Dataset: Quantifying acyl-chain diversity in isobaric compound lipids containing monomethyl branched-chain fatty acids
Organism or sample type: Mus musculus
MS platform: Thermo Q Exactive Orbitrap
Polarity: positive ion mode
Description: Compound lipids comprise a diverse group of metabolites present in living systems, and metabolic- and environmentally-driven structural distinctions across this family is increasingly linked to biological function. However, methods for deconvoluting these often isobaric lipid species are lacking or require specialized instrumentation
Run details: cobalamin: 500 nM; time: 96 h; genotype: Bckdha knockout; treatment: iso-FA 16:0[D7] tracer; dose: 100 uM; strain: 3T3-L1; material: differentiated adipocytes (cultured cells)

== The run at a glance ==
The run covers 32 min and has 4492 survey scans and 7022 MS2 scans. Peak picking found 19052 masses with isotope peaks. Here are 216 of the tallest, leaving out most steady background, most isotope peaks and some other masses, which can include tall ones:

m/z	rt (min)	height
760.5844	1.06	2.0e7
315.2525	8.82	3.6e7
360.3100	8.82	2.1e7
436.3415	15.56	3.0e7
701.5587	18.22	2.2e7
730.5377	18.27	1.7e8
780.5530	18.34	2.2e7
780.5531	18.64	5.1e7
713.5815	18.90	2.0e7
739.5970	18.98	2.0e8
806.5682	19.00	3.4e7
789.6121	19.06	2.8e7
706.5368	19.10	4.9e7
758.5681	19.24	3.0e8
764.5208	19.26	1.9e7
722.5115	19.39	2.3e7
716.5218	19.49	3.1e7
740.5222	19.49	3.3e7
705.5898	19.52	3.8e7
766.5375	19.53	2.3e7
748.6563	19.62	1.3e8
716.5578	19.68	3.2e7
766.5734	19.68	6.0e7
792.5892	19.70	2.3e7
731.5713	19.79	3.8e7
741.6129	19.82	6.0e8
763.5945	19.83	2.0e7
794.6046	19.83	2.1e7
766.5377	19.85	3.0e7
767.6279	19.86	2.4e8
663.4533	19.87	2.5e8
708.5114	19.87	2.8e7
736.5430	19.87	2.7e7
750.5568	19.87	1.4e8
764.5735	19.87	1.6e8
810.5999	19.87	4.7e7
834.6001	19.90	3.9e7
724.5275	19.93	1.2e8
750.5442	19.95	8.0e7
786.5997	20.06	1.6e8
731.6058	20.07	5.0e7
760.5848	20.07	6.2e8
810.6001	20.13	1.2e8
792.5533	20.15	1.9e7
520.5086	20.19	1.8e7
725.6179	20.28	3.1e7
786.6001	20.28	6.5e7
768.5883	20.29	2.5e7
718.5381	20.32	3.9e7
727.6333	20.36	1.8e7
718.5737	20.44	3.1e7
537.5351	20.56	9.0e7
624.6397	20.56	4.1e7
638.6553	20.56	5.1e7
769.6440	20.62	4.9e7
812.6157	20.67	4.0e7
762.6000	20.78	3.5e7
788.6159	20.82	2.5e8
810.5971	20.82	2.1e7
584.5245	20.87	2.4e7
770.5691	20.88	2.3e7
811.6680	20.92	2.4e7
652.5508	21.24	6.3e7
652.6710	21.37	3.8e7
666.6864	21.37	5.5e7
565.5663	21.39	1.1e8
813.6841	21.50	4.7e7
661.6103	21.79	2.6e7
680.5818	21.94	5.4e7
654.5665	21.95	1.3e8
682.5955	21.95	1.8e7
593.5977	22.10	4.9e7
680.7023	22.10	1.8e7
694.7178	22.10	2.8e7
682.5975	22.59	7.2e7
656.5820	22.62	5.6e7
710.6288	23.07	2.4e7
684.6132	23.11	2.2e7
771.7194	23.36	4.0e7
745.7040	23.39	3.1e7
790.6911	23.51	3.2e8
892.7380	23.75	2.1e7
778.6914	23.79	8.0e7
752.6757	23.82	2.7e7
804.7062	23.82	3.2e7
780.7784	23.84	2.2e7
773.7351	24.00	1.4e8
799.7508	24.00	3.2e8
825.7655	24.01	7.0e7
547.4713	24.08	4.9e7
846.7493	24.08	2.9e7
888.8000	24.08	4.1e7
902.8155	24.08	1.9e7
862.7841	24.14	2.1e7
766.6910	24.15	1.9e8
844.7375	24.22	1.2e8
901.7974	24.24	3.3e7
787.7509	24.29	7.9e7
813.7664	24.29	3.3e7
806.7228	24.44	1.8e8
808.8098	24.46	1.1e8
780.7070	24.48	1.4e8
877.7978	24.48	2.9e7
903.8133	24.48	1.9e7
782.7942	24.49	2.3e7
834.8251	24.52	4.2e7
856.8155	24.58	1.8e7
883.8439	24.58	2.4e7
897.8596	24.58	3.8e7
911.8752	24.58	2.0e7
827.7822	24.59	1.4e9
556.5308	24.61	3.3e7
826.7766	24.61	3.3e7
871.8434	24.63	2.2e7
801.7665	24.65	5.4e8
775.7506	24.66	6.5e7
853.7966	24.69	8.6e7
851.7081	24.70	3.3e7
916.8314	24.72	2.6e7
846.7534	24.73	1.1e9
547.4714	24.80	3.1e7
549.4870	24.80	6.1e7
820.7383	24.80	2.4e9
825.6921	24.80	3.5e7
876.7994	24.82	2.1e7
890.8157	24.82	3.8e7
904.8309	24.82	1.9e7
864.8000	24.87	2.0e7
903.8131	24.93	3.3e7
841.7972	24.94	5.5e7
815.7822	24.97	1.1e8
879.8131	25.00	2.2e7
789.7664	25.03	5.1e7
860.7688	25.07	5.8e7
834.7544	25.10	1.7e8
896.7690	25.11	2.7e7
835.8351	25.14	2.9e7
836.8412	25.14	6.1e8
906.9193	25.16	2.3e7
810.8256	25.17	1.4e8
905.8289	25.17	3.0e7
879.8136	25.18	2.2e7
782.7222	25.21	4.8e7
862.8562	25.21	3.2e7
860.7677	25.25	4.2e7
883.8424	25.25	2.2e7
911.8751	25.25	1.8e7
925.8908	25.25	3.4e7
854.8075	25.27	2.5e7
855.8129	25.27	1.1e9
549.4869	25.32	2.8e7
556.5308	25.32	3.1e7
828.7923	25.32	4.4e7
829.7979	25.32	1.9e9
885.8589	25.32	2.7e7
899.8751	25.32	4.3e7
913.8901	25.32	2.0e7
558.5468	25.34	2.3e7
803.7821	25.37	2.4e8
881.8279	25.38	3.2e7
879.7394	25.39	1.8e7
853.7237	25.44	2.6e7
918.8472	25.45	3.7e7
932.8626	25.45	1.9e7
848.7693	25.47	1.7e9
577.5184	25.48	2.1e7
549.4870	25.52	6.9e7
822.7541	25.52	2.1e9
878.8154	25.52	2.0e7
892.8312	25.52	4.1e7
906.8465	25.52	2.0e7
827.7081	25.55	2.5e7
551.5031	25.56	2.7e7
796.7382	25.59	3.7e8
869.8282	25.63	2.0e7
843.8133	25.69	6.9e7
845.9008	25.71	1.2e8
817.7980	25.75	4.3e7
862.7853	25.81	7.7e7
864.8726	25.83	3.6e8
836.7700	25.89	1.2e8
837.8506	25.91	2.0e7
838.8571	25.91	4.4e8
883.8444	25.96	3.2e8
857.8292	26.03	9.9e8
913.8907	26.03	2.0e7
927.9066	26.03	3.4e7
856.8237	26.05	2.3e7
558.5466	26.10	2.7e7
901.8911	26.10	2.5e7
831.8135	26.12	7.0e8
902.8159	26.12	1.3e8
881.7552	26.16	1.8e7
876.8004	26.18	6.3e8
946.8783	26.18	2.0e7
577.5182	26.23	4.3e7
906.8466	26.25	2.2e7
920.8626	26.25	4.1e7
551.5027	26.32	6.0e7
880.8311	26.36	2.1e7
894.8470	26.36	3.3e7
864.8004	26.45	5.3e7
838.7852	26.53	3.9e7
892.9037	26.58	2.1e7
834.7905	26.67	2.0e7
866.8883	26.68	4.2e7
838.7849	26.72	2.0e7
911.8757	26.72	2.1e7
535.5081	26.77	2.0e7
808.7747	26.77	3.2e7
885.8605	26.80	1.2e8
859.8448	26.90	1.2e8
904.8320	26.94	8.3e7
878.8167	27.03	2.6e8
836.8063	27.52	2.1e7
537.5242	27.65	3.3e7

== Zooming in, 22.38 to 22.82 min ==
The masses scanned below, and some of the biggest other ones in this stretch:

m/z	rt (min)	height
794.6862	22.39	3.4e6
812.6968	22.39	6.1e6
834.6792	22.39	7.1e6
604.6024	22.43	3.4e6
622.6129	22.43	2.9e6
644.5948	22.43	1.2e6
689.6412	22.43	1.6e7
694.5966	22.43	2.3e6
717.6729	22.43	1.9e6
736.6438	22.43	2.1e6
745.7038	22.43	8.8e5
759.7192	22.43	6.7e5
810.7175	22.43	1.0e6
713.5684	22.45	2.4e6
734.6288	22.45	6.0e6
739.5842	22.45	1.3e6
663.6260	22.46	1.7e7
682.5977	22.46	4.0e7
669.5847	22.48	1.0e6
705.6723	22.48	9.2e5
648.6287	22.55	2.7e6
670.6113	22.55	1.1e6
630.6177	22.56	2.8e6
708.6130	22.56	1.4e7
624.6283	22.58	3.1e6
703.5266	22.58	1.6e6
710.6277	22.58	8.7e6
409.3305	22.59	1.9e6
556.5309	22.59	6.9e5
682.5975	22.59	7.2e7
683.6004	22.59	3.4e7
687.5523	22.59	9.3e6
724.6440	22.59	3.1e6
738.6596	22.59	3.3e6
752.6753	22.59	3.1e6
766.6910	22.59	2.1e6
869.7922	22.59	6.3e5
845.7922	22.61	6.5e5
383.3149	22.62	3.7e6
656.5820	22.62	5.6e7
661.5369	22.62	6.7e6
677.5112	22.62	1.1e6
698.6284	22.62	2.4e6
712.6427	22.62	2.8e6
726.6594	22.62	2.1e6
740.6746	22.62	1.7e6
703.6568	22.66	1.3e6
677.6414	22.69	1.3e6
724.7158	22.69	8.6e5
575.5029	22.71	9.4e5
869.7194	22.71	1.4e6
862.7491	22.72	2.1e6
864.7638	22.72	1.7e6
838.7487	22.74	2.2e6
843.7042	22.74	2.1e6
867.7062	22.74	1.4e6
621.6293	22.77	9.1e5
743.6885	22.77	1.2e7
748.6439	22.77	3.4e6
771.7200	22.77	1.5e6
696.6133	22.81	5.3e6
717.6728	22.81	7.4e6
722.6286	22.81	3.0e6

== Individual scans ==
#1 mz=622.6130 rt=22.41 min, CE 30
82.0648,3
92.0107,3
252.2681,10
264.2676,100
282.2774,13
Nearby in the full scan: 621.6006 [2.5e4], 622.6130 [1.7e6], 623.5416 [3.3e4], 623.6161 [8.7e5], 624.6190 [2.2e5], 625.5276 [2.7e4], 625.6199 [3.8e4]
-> The fragments point to ceramide: Cer 18:1;O2/22:0, C40H79NO3, [M+H]+.
Annotated peaks: 264.2676 C18H34N+ | 252.2681 C17H34N+

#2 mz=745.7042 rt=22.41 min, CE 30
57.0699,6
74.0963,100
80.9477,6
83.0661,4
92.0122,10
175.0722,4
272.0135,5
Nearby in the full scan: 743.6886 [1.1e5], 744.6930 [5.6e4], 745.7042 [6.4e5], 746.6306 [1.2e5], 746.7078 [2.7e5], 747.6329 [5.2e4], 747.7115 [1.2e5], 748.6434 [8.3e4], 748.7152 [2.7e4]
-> By mass alone: 74.0963 C4H12N+, 57.0699 C4H9+.

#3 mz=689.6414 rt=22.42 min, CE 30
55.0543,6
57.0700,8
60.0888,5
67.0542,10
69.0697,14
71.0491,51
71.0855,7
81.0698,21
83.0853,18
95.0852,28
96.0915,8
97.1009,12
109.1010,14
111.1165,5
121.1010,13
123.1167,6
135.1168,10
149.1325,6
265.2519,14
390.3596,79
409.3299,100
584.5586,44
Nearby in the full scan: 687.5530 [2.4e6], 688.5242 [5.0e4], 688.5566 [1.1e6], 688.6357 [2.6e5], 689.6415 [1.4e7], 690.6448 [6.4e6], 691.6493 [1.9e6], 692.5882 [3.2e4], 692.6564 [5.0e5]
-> By mass alone: 149.1325 C11H17+, 135.1168 C10H15+, 123.1167 C9H15+, 121.1010 C9H13+, 111.1165 C8H15+, 109.1010 C8H13+, 97.1009 C7H13+, 95.0852 C7H11+, 83.0853 C6H11+, 81.0698 C6H9+, 71.0855 C5H11+, 71.0491 C4H7O+, 69.0697 C5H9+, 67.0542 C5H7+, 57.0700 C4H9+, 55.0543 C4H7+.

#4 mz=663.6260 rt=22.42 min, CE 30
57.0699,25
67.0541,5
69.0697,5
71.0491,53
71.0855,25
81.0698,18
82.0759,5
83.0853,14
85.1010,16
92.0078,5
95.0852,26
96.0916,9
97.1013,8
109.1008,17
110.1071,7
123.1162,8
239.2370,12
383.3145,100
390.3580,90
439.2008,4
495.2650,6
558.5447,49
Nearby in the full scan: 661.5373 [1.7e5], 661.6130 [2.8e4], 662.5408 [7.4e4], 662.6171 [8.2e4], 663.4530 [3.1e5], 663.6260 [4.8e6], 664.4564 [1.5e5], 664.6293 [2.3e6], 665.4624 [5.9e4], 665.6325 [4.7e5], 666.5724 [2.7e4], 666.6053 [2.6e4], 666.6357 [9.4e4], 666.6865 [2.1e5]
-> By mass alone: 123.1162 C9H15+, 109.1008 C8H13+, 97.1013 C7H13+, 95.0852 C7H11+, 85.1010 C6H13+, 83.0853 C6H11+, 81.0698 C6H9+, 71.0855 C5H11+, 71.0491 C4H7O+, 69.0697 C5H9+, 67.0541 C5H7+, 57.0699 C4H9+.

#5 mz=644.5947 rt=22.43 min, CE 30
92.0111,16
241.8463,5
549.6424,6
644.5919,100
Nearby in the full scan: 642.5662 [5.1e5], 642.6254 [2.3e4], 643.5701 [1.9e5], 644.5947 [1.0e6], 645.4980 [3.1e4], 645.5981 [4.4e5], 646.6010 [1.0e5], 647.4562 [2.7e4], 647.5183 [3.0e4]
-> Comes out with scan 1, and the two masses fit one molecule, C40H79NO3, as [M+H]+ there and [M+Na]+ here. [M+Na]+ of Cer 40:1;O2, C40H79NO3. This ion alone may not settle the call. (p = 0.91).
Annotated peaks: 644.5919 precursor | 92.0111 C3H3NNaO+

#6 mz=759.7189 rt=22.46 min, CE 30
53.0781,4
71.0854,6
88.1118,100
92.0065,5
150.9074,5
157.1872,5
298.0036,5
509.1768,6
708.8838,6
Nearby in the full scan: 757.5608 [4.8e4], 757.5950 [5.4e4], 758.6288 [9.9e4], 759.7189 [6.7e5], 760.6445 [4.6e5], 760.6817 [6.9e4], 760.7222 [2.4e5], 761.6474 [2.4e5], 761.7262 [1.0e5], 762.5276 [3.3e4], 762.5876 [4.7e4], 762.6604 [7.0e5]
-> By mass alone: 88.1118 C5H14N+, 71.0854 C5H11+. Candidate ion formulas, none certain: C45H95N2O6+, score 0.12.

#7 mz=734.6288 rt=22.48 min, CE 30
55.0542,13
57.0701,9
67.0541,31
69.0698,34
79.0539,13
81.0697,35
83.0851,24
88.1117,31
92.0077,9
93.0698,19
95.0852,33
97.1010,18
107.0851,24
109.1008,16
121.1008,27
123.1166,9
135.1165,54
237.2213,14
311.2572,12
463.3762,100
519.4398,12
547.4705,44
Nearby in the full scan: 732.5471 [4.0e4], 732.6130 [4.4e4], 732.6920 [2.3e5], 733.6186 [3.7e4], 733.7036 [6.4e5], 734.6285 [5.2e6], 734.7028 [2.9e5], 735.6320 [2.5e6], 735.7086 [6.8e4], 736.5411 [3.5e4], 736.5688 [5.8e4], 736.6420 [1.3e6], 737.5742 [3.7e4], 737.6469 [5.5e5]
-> Ion formula C45H84NO6+; adduct and structure open. (p = 1.00). Likely class: Glycerolipids.
Annotated peaks: 547.4705 C35H63O4+ | 519.4398 C33H59O4+ | 463.3762 C29H51O4+ | 311.2572 C19H35O3+ | 237.2213 C16H29O+ | 135.1165 C10H15+ | 123.1166 C9H15+ | 121.1008 C9H13+ | 109.1008 C8H13+ | 107.0851 C8H11+ | 97.1010 C7H13+ | 95.0852 C7H11+ | 93.0698 C7H9+ | 83.0851 C6H11+ | 81.0697 C6H9+ | 79.0539 C6H7+ | 69.0698 C5H9+ | 67.0541 C5H7+ | 57.0701 C4H9+ | 55.0542 C4H7+

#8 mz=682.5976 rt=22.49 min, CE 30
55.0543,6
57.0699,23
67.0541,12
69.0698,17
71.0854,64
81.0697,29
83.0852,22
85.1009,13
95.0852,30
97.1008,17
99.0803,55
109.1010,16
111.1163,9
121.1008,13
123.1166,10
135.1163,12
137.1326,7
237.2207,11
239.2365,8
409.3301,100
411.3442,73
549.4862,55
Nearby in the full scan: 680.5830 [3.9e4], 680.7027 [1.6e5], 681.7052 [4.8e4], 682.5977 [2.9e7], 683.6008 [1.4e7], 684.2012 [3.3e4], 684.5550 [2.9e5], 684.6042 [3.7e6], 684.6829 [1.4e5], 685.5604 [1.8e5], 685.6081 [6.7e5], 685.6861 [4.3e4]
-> Level 3: TG 38:1 | C41H76O6 | [M+NH4]+. Only the total of carbons and double bonds is known.
Annotated peaks: 549.4862 C35H65O4+ | 409.3301 C25H45O4+ | 239.2365 C16H31O+ | 237.2207 C16H29O+ | 137.1326 C10H17+ | 135.1163 C10H15+ | 123.1166 C9H15+ | 121.1008 C9H13+ | 111.1163 C8H15+ | 109.1010 C8H13+ | 99.0803 C6H11O+ | 97.1008 C7H13+ | 95.0852 C7H11+ | 85.1009 C6H13+ | 83.0852 C6H11+ | 81.0697 C6H9+ | 71.0854 C5H11+ | 69.0698 C5H9+ | 67.0541 C5H7+ | 57.0699 C4H9+ | 55.0543 C4H7+

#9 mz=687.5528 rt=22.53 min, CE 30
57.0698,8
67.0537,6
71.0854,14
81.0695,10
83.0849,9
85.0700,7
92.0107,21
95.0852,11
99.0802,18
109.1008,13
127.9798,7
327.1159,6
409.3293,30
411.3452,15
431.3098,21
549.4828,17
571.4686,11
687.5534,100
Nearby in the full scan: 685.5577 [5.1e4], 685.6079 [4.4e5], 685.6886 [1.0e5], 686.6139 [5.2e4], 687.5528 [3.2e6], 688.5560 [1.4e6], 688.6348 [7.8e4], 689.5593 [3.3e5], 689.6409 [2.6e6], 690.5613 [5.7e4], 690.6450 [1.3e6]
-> Likely formula C41H76O6 ([M+Na]+, ion C41H76NaO6+). (p = 0.94). Likely class: Glycerolipids.
Annotated peaks: 687.5534 precursor | 571.4686 C35H64NaO4+ | 549.4828 C33H66NaO4+ | 411.3452 C25H47O4+ | 409.3293 C25H45O4+ | 109.1008 C8H13+ | 99.0802 C6H11O+ | 95.0852 C7H11+ | 83.0849 C6H11+ | 81.0695 C6H9+ | 71.0854 C5H11+ | 67.0537 C5H7+ | 57.0698 C4H9+

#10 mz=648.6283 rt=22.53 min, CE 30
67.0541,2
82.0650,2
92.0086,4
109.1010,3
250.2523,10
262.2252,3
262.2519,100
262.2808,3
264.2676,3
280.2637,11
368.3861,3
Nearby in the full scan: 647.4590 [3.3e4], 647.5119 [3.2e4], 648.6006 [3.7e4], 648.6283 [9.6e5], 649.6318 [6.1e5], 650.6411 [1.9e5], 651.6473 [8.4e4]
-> A weak lead: Cer 42:2;O2, C42H81NO3, [M+H]+. (p = 0.60).
Annotated peaks: 280.2637 C18H34NO+ | 262.2519 C18H32N+ | 250.2523 C17H32N+

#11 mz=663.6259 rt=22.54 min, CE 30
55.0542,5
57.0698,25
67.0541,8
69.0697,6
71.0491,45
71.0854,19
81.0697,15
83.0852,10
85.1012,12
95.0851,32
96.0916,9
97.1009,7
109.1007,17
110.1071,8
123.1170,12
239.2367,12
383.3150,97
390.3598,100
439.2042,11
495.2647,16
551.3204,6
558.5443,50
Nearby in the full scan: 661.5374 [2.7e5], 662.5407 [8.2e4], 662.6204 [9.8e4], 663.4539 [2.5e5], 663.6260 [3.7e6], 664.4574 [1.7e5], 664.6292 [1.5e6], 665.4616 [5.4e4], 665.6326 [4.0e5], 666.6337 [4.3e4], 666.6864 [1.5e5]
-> By mass alone: 123.1170 C9H15+, 109.1007 C8H13+, 97.1009 C7H13+, 95.0851 C7H11+, 85.1012 C6H13+, 83.0852 C6H11+, 81.0697 C6H9+, 71.0854 C5H11+, 71.0491 C4H7O+, 69.0697 C5H9+, 67.0541 C5H7+, 57.0698 C4H9+, 55.0542 C4H7+.

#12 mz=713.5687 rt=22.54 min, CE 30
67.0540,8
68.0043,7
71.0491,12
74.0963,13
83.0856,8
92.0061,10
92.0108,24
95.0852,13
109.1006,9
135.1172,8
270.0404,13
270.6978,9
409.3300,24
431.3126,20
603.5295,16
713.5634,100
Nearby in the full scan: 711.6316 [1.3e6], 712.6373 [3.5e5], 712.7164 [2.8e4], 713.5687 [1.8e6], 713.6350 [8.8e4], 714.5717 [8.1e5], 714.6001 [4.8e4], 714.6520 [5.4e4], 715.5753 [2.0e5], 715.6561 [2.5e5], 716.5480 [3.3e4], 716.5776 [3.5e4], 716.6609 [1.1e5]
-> Likely formula C43H78O6 ([M+Na]+, ion C43H78NaO6+). (p = 0.90). Likely class: Glycerolipids. A better scan would help confirm this.
Annotated peaks: 713.5634 precursor | 603.5295 C37H72NaO4+ | 431.3126 C25H44NaO4+ | 409.3300 C25H45O4+ | 135.1172 C10H15+ | 109.1006 C8H13+ | 95.0852 C7H11+ | 83.0856 C6H11+ | 71.0491 C4H7O+ | 67.0540 C5H7+

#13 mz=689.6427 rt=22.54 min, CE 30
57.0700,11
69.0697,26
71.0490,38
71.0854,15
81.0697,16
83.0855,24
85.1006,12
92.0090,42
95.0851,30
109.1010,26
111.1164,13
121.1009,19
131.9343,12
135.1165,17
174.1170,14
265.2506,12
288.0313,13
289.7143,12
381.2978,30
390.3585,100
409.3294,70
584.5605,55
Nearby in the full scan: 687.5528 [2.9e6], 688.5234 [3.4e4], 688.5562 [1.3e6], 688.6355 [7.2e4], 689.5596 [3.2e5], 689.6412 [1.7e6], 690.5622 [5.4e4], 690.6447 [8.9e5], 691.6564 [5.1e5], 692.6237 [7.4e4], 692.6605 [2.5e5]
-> By mass alone: 135.1165 C10H15+, 121.1009 C9H13+, 111.1164 C8H15+, 109.1010 C8H13+, 95.0851 C7H11+, 85.1006 C6H13+, 83.0855 C6H11+, 81.0697 C6H9+, 71.0854 C5H11+, 71.0490 C4H7O+, 69.0697 C5H9+, 57.0700 C4H9+.

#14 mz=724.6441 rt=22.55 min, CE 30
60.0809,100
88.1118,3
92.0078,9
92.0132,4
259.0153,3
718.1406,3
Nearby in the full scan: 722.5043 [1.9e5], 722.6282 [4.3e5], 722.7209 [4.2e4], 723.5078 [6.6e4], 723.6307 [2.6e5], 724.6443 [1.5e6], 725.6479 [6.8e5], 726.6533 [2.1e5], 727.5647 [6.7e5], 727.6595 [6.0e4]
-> Best ion formula, uncertain: C44H86NO6+. A better scan would help confirm this. (p = 0.79).
Annotated peaks: 60.0809 C3H10N+

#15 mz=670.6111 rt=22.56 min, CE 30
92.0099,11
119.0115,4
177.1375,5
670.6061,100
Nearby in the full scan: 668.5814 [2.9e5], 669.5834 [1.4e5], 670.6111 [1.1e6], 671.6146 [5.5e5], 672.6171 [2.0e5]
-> Appears at about the same time as scan 10, and together they fit one molecule, C42H81NO3, as [M+H]+ there and [M+Na]+ here. A weak lead: Cer 42:2;O2, C42H81NO3, [M+Na]+. This ion alone may not settle the call. (p = 0.57).
Annotated peaks: 670.6061 precursor | 92.0099 C3H3NNaO+

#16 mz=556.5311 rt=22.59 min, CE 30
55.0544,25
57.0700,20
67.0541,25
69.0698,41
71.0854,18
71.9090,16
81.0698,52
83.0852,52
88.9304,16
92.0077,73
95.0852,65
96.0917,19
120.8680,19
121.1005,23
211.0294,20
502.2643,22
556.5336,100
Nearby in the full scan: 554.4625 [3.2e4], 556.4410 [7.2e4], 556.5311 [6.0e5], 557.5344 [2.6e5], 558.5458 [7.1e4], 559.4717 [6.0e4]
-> By mass alone: 121.1005 C9H13+, 95.0852 C7H11+, 83.0852 C6H11+, 81.0698 C6H9+, 71.0854 C5H11+, 69.0698 C5H9+, 67.0541 C5H7+, 57.0700 C4H9+, 55.0544 C4H7+.

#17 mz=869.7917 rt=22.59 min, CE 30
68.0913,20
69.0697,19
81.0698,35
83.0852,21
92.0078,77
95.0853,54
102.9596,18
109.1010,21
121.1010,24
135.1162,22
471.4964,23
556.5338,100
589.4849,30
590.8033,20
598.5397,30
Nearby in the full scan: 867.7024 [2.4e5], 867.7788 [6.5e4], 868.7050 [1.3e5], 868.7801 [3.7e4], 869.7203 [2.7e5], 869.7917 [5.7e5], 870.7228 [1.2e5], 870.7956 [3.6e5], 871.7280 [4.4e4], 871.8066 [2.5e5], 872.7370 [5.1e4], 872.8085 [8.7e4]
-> By mass alone: 135.1162 C10H15+, 121.1010 C9H13+, 109.1010 C8H13+, 95.0853 C7H11+, 83.0852 C6H11+, 81.0698 C6H9+, 69.0697 C5H9+.

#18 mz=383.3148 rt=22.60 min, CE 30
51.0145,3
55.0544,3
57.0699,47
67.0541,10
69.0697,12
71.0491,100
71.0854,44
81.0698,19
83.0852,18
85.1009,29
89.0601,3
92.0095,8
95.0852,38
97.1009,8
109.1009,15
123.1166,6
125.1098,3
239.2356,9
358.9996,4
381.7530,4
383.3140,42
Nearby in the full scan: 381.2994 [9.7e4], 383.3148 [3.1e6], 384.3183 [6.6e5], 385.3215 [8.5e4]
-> Ion formula C23H43O4+; adduct and structure open. (p = 1.00). Likely class: Glycerolipids. Possibly formed in the source.
Annotated peaks: 383.3140 precursor | 239.2356 C16H31O+ | 123.1166 C9H15+ | 109.1009 C8H13+ | 97.1009 C7H13+ | 95.0852 C7H11+ | 85.1009 C6H13+ | 83.0852 C6H11+ | 81.0698 C6H9+ | 71.0854 C5H11+ | 71.0491 C4H7O+ | 69.0697 C5H9+ | 67.0541 C5H7+ | 57.0699 C4H9+

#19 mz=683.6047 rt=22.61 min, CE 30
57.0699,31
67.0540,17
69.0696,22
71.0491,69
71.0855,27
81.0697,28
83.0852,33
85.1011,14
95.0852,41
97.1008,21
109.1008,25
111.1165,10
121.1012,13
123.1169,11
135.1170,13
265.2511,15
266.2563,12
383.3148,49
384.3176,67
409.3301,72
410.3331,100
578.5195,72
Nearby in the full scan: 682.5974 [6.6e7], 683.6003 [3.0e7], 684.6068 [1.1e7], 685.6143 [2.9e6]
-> By mass alone: 135.1170 C10H15+, 123.1169 C9H15+, 121.1012 C9H13+, 111.1165 C8H15+, 109.1008 C8H13+, 97.1008 C7H13+, 95.0852 C7H11+, 85.1011 C6H13+, 83.0852 C6H11+, 81.0697 C6H9+, 71.0855 C5H11+, 71.0491 C4H7O+, 69.0696 C5H9+, 67.0540 C5H7+, 57.0699 C4H9+.

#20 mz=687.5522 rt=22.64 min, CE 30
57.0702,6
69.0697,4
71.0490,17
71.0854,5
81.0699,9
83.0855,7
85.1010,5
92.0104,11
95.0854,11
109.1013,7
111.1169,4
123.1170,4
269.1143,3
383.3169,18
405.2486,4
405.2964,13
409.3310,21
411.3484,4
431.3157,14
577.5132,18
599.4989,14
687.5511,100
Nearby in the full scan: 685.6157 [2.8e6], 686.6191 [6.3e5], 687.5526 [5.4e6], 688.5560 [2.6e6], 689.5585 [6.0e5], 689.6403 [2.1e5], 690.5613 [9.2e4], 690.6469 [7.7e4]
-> Likely formula C41H76O6 ([M+Na]+, ion C41H76NaO6+). (p = 0.97). Likely class: Glycerolipids.
Annotated peaks: 687.5511 precursor | 599.4989 C37H68NaO4+ loss of C4H8O2 | 577.5132 C35H70NaO4+ | 409.3310 C25H45O4+ | 405.2964 C23H42NaO4+ | 123.1170 C9H15+ | 111.1169 C8H15+ | 109.1013 C8H13+ | 95.0854 C7H11+ | 85.1010 C6H13+ | 83.0855 C6H11+ | 81.0699 C6H9+ | 71.0854 C5H11+ | 71.0490 C4H7O+ | 69.0697 C5H9+ | 57.0702 C4H9+

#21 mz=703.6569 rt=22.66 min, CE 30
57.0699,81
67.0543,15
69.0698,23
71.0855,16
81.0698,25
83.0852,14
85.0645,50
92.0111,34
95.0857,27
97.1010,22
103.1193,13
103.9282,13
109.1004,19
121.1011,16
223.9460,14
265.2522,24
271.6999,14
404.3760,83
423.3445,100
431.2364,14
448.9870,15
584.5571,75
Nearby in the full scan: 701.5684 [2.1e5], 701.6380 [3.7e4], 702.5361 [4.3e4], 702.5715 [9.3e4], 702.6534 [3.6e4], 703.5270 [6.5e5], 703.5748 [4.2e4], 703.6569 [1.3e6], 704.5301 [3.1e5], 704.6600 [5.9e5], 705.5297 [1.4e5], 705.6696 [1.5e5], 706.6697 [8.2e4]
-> By mass alone: 121.1011 C9H13+, 109.1004 C8H13+, 97.1010 C7H13+, 95.0857 C7H11+, 85.0645 C5H9O+, 83.0852 C6H11+, 81.0698 C6H9+, 71.0855 C5H11+, 69.0698 C5H9+, 67.0543 C5H7+, 57.0699 C4H9+.

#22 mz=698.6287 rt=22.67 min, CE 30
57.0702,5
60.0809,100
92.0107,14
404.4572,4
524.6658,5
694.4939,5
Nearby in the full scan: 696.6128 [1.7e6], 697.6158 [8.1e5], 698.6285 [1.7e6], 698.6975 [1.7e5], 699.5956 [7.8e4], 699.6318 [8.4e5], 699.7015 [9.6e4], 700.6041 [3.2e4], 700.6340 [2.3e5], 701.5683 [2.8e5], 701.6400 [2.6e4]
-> Best ion formula, uncertain: C42H84NO6+. (p = 0.84).
Annotated peaks: 57.0702 C4H9+

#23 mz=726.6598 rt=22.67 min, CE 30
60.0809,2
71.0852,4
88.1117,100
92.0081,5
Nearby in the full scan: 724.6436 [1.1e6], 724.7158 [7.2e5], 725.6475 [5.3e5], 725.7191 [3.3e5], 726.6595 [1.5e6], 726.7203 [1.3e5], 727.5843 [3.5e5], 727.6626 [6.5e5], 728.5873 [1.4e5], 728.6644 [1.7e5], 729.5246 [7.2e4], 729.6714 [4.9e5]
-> Best ion formula, uncertain: C44H88NO6+. (p = 0.82).
Annotated peaks: 88.1117 C5H14N+ | 71.0852 C5H11+

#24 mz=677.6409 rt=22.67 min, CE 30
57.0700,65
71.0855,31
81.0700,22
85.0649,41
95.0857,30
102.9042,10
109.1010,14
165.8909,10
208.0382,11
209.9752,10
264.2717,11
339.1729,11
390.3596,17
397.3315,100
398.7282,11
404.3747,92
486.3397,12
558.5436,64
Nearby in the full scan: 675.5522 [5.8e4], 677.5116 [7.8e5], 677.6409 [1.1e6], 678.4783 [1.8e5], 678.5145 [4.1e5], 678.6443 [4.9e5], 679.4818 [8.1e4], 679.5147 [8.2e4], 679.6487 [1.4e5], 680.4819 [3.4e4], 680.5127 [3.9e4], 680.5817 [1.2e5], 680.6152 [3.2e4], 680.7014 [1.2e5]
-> By mass alone: 109.1010 C8H13+, 95.0857 C7H11+, 85.0649 C5H9O+, 81.0700 C6H9+, 71.0855 C5H11+, 57.0700 C4H9+.

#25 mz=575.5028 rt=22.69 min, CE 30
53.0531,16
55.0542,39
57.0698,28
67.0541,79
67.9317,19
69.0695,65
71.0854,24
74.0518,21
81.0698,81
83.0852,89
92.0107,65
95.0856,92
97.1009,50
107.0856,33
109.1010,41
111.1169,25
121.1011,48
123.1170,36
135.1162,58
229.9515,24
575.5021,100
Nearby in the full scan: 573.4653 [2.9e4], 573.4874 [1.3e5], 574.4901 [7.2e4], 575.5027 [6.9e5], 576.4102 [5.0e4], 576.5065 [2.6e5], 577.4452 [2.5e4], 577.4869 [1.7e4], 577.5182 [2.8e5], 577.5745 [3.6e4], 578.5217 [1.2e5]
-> Likely formula C37H68O5 ([M+H-H2O]+, ion C37H67O4+). (p = 0.89). Likely class: Glycerolipids.
Annotated peaks: 575.5021 precursor | 135.1162 C10H15+ | 123.1170 C9H15+ | 121.1011 C9H13+ | 111.1169 C8H15+ | 109.1010 C8H13+ | 107.0856 C8H11+ | 97.1009 C7H13+ | 95.0856 C7H11+ | 83.0852 C6H11+ | 81.0698 C6H9+ | 71.0854 C5H11+ | 69.0695 C5H9+ | 67.0541 C5H7+ | 57.0698 C4H9+ | 55.0542 C4H7+

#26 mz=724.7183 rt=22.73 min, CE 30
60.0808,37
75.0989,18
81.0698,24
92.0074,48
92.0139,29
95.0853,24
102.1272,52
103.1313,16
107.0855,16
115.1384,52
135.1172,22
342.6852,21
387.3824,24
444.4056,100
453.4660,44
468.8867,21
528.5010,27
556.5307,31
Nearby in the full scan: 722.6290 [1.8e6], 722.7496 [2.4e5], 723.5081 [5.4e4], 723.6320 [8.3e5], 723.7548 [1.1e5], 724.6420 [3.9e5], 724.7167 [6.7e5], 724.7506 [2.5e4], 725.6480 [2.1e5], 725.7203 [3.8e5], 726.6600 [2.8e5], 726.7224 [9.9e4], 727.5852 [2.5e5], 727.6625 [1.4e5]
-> By mass alone: 107.0855 C8H11+, 102.1272 C6H16N+, 95.0853 C7H11+, 81.0698 C6H9+, 60.0808 C3H10N+.

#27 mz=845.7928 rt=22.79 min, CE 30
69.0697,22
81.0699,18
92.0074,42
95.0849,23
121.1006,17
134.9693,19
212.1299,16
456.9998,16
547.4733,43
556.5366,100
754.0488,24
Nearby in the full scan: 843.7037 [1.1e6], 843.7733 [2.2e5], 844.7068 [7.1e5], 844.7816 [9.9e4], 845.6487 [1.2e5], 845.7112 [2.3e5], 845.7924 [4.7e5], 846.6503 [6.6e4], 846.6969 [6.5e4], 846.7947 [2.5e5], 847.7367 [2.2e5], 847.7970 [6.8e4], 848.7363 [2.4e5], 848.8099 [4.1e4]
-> By mass alone: 121.1006 C9H13+, 95.0849 C7H11+, 81.0699 C6H9+, 69.0697 C5H9+.

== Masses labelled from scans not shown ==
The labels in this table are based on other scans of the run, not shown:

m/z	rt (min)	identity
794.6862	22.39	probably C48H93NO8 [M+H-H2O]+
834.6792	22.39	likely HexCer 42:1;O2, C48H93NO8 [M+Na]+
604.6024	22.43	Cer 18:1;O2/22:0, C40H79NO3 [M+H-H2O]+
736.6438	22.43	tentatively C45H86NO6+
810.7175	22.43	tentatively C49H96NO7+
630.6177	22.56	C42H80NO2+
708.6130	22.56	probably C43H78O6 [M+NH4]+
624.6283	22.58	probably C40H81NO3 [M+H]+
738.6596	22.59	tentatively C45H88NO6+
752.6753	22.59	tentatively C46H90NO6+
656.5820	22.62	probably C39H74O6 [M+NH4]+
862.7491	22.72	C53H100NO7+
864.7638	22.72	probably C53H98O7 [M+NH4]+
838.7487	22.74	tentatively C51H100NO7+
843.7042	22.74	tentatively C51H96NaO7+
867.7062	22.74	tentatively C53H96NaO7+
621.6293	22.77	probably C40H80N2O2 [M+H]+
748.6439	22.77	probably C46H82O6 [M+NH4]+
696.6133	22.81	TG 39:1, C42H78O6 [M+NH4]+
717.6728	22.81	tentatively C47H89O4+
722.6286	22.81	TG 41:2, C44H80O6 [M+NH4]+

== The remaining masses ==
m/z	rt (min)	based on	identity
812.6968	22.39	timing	probably [M+H]+ of the molecule that gives 834.6792 (likely HexCer 42:1;O2)
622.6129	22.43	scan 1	Cer 18:1;O2/22:0, C40H79NO3 [M+H]+
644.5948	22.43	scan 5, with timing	probably [M+Na]+ of the molecule that gives 622.6129 (Cer 18:1;O2/22:0)
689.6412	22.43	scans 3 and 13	not assigned
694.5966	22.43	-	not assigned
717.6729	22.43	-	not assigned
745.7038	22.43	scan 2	not assigned
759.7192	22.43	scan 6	not assigned
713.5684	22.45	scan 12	probably C43H78O6 [M+Na]+
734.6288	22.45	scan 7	C45H84NO6+
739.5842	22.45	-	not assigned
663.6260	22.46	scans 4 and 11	not assigned
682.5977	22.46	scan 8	TG 38:1, C41H76O6 [M+NH4]+
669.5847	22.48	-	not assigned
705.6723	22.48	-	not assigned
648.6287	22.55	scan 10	tentatively Cer 42:2;O2, C42H81NO3 [M+H]+
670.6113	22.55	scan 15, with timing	probably [M+Na]+ of the molecule that gives 648.6287 (tentatively Cer 42:2;O2)
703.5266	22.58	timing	probably [M+K]+ of the molecule that gives 687.5523 (C41H76O6)
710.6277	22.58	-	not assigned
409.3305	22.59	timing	probably an in-source fragment of the molecule that gives 687.5523 (C41H76O6)
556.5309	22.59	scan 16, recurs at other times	not assigned (perhaps background, or a peak's tail)
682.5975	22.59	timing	probably [M+NH4]+ of the molecule that gives 687.5523 (C41H76O6)
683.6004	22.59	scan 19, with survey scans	probably an isotope peak of 682.5975
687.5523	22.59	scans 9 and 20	probably C41H76O6 [M+Na]+
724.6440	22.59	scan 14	tentatively C44H86NO6+
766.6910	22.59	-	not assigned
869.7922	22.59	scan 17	not assigned
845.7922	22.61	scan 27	not assigned
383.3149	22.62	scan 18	C23H43O4+
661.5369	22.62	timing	probably [M+Na]+ of the molecule that gives 656.5820 (C39H74O6)
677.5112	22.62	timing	probably [M+K]+ of the molecule that gives 656.5820 (C39H74O6)
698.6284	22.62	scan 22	tentatively C42H84NO6+
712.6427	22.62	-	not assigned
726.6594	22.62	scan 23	tentatively C44H88NO6+
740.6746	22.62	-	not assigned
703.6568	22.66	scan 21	not assigned
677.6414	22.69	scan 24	not assigned
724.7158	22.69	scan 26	not assigned
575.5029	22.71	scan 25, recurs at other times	probably C37H68O5 [M+H-H2O]+ (perhaps background, or a peak's tail)
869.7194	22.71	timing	probably [M+Na]+ of the molecule that gives 864.7638 (C53H98O7)
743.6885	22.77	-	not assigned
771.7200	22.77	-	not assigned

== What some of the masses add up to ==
- At 22.39 min, 2 masses probably come from one molecule, likely HexCer 42:1;O2 (C48H93NO8): 834.6792 [M+Na]+ and 812.6968 [M+H]+.
- At 22.43 min, 2 masses probably come from one molecule, Cer 18:1;O2/22:0 (C40H79NO3): 622.6129 [M+H]+ and 644.5948 [M+Na]+.
- At 22.55 min, 2 masses probably come from one molecule, tentatively Cer 42:2;O2 (C42H81NO3): 648.6287 [M+H]+ and 670.6113 [M+Na]+.
- At 22.59 min, 4 masses probably come from one molecule, C41H76O6: 687.5523 [M+Na]+, 682.5975 [M+NH4]+, 703.5266 [M+K]+ and 409.3305 fragment.
- At 22.62 min, 3 masses probably come from one molecule, C39H74O6: 656.5820 [M+NH4]+, 661.5369 [M+Na]+ and 677.5112 [M+K]+.
- At 22.72 min, 2 masses probably come from one molecule, C53H98O7: 864.7638 [M+NH4]+ and 869.7194 [M+Na]+.